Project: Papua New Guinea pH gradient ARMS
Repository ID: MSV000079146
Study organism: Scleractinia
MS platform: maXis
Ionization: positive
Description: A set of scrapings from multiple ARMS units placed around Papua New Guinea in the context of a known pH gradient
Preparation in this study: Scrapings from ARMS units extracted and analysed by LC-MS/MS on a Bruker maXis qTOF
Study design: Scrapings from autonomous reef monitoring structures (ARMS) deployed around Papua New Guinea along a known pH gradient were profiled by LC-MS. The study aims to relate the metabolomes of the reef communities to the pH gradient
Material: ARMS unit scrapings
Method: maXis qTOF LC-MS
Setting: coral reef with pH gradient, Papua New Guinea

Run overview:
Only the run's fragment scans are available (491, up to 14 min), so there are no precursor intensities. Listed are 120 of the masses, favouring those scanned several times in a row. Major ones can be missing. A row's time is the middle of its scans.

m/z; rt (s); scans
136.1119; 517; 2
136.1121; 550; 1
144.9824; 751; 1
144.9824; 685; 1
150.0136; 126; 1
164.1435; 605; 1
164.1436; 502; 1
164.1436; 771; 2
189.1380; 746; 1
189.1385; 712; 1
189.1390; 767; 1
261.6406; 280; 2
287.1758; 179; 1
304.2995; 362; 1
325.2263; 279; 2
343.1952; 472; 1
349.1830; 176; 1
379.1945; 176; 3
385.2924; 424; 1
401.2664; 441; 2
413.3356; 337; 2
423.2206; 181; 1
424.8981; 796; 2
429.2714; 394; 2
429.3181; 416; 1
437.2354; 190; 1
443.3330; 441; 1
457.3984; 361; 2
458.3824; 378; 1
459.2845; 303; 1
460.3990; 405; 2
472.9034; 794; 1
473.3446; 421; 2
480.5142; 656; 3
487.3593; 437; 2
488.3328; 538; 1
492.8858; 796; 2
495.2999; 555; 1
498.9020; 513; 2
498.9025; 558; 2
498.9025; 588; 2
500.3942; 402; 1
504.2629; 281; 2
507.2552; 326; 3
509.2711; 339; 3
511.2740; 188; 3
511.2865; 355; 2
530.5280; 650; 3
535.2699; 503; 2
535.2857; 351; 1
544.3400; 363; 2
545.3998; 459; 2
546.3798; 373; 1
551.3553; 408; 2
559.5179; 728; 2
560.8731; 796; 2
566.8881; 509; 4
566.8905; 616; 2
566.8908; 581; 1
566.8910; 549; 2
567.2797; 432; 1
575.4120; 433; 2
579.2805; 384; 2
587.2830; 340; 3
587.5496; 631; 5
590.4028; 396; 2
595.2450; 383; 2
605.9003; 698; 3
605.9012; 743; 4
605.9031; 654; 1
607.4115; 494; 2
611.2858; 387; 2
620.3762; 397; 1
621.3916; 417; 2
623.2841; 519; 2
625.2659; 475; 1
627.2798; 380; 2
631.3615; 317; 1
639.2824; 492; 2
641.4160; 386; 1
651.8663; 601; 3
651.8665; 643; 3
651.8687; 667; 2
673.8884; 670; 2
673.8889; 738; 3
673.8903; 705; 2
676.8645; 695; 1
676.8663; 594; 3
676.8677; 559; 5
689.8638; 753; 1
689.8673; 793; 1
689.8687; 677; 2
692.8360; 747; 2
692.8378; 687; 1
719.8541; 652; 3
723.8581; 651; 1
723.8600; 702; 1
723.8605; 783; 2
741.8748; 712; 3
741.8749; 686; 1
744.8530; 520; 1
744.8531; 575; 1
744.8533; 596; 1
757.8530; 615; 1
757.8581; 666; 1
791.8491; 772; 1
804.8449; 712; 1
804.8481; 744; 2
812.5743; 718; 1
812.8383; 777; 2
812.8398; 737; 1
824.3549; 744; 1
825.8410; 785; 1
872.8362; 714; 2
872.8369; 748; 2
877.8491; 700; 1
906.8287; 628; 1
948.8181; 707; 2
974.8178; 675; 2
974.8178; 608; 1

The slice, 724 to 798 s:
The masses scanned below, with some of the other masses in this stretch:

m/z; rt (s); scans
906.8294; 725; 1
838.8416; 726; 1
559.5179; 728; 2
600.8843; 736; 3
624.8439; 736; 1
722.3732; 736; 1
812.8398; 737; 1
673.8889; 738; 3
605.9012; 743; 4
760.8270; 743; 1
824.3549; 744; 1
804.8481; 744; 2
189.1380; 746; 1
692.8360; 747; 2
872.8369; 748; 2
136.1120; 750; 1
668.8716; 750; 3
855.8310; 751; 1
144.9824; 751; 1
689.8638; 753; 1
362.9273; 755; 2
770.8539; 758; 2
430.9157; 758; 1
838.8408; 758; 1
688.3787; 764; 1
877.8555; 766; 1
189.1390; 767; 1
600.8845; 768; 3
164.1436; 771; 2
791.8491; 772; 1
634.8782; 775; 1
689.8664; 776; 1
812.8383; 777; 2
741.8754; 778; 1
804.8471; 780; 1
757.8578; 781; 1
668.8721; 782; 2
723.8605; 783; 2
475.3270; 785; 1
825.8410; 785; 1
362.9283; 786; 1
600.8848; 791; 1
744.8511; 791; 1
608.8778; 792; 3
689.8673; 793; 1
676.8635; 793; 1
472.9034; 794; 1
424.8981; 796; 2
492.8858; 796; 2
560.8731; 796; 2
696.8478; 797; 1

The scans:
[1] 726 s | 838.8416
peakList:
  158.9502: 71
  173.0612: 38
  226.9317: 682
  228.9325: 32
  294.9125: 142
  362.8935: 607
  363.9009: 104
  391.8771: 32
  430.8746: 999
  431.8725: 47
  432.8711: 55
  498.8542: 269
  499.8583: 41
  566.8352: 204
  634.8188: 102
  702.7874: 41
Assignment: Reads as salt cluster ion. This scan alone may not settle the call. (p = 0.69)

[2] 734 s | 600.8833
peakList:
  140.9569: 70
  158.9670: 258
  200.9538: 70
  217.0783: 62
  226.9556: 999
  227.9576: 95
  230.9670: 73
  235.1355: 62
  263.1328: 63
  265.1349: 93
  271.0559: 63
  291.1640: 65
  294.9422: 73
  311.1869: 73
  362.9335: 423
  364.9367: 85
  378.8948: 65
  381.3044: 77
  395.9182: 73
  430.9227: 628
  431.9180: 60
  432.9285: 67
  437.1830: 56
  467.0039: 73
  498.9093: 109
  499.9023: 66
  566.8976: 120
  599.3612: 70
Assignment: Reads as inorganic or metal-containing ion. This scan alone may not settle the call. (p = 0.78)

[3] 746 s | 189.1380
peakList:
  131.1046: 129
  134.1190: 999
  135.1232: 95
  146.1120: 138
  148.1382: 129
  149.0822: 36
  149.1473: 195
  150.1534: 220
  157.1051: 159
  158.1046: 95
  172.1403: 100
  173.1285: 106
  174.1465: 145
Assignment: Ion formula probably C12H17N2+. This scan alone may not settle the call. Much of the strong signal is not assigned to this ion.

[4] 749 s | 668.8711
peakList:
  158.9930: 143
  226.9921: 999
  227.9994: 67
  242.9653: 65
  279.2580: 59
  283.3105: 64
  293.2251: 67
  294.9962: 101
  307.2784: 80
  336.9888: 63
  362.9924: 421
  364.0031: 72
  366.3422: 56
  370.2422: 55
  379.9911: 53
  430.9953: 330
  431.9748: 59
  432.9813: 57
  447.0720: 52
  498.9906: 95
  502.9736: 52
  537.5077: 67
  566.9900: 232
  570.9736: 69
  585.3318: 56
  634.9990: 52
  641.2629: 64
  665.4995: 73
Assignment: Reads as inorganic or metal-containing ion. This scan alone may not settle the call. (p = 0.75)

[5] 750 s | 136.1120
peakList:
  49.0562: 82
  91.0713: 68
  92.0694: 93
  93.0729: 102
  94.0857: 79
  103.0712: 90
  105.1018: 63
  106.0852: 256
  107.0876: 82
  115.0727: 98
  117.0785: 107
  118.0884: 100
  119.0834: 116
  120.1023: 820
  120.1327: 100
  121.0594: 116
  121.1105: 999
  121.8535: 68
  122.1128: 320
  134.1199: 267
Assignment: Ion formula probably C9H14N+. Much of the strong signal is not assigned to this ion.

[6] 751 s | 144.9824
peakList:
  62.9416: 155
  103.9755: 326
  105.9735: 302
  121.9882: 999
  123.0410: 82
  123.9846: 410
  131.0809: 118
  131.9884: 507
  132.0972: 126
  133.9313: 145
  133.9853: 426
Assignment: Reads as inorganic or metal-containing ion. This scan alone may not settle the call. (p = 0.63)

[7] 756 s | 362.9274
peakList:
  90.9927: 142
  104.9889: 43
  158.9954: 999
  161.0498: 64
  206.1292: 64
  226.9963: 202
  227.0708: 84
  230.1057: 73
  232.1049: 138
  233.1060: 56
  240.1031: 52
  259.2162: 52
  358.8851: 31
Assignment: Reads as salt cluster ion. This scan alone may not settle the call. (p = 0.76)

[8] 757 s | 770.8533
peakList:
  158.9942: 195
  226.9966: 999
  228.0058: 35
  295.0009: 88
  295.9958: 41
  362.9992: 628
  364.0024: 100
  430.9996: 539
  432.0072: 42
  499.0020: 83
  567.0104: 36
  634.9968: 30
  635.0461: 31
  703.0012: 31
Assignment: Reads as salt cluster ion. This scan alone may not settle the call. (p = 0.88)

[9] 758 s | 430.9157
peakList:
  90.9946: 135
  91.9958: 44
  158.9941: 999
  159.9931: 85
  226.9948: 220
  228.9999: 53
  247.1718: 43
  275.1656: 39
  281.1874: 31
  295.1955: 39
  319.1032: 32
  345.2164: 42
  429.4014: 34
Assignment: Reads as salt cluster ion. This scan alone may not settle the call. (p = 0.58)

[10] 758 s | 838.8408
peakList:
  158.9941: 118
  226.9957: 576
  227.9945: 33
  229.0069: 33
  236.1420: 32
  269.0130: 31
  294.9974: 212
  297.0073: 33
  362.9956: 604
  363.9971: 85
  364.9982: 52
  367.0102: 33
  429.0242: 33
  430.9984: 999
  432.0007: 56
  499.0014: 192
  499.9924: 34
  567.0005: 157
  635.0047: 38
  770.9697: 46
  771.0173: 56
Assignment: Reads as salt cluster ion. This scan alone may not settle the call. (p = 0.68)

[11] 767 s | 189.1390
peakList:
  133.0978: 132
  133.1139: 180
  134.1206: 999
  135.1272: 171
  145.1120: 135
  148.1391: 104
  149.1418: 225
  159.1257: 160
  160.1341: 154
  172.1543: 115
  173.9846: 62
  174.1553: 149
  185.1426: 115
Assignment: Ion formula probably C12H17N2+. This scan alone may not settle the call. Much of the strong signal is not assigned to this ion.

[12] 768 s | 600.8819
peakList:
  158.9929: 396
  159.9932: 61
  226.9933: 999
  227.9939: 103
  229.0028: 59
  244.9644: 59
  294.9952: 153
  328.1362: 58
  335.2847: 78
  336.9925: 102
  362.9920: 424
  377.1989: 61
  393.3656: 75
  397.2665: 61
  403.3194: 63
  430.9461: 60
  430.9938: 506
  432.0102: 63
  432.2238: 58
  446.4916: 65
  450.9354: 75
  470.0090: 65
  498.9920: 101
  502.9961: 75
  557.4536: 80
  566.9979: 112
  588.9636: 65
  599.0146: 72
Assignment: Reads as inorganic or metal-containing ion. This scan alone may not settle the call. (p = 0.75)

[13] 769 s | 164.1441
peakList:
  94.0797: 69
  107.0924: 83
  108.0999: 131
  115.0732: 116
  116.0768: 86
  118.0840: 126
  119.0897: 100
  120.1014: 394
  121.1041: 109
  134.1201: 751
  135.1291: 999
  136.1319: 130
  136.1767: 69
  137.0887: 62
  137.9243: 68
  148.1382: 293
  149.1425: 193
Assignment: Ion formula probably C11H18N+. This scan alone may not settle the call. Much of the strong signal is not assigned to this ion.

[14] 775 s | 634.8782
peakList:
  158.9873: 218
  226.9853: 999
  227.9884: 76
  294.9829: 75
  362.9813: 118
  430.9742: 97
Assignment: Reads as salt cluster ion. This scan alone may not settle the call. (p = 0.63)

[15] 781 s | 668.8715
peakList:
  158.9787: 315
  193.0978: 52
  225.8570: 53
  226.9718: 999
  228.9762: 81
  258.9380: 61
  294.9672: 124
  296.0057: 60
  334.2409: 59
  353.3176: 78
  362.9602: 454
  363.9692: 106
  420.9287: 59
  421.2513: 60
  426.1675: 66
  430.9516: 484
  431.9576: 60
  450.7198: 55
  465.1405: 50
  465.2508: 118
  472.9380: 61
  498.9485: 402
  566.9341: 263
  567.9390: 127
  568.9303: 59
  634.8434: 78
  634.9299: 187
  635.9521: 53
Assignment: Reads as inorganic or metal-containing ion. (p = 0.80)

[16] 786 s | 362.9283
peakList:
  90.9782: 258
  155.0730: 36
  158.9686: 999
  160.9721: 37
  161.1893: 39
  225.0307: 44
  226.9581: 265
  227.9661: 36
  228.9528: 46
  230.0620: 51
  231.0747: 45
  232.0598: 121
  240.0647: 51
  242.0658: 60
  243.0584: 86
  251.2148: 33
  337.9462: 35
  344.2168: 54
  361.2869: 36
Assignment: Reads as salt cluster ion. This scan alone may not settle the call. (p = 0.62)

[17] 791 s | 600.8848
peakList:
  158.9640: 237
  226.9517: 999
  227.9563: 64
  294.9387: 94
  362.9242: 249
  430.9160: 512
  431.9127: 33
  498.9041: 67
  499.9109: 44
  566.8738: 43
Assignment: Reads as inorganic or metal-containing ion. (p = 0.80)

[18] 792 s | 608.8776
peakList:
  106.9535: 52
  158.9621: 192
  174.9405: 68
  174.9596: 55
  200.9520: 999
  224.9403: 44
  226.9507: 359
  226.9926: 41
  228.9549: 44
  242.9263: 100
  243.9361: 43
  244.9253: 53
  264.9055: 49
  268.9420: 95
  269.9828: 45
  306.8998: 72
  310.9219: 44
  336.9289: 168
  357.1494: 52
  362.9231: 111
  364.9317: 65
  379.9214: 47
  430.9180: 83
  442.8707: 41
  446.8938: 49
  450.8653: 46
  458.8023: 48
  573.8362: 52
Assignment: Reads as inorganic or metal-containing ion. This scan alone may not settle the call. (p = 0.78)

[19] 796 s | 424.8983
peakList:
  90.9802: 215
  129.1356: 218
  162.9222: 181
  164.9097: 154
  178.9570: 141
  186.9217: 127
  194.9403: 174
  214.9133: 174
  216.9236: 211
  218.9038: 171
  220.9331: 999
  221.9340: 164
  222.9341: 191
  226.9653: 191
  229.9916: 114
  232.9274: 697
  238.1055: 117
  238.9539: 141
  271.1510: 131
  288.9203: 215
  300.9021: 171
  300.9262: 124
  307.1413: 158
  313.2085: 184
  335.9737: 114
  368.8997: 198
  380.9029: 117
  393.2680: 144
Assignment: Reads as inorganic or metal-containing ion. This scan alone may not settle the call. (p = 0.68)

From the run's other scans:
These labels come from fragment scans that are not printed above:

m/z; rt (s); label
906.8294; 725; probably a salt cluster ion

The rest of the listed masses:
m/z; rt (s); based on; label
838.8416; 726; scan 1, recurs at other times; probably a salt cluster ion (perhaps background, or a peak's tail)
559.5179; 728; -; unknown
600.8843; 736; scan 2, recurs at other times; probably an inorganic or metal-containing ion (perhaps background, or a peak's tail)
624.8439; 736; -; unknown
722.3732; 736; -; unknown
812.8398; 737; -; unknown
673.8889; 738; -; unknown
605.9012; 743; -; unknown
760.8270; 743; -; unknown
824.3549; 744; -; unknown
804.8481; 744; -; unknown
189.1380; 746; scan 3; tentatively C12H17N2+ (the spectrum may be mixed)
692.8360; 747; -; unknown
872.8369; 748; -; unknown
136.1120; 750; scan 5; tentatively C9H14N+ (the spectrum may be mixed)
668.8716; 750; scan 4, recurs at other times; probably an inorganic or metal-containing ion (perhaps background, or a peak's tail)
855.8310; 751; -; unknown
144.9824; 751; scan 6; probably an inorganic or metal-containing ion
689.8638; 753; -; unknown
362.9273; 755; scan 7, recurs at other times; probably a salt cluster ion (perhaps background, or a peak's tail)
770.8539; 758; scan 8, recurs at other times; probably a salt cluster ion (perhaps background, or a peak's tail)
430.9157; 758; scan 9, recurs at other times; probably a salt cluster ion (perhaps background, or a peak's tail)
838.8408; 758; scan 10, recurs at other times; probably a salt cluster ion (perhaps background, or a peak's tail)
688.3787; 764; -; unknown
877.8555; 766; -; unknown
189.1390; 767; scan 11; tentatively C12H17N2+ (the spectrum may be mixed)
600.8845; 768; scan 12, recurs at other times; probably an inorganic or metal-containing ion (perhaps background, or a peak's tail)
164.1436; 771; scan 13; tentatively C11H18N+ (the spectrum may be mixed)
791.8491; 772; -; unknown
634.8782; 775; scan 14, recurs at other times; probably a salt cluster ion (perhaps background, or a peak's tail)
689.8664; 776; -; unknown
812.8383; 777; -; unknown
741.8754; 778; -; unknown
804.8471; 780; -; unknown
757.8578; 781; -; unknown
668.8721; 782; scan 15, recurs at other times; probably an inorganic or metal-containing ion (perhaps background, or a peak's tail)
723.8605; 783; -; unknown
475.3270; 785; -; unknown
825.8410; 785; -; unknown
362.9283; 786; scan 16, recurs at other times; probably a salt cluster ion (perhaps background, or a peak's tail)
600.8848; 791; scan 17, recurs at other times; probably an inorganic or metal-containing ion (perhaps background, or a peak's tail)
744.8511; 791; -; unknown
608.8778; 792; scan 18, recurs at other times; probably an inorganic or metal-containing ion (perhaps background, or a peak's tail)
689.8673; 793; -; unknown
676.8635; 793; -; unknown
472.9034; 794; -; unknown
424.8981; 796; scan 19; probably an inorganic or metal-containing ion
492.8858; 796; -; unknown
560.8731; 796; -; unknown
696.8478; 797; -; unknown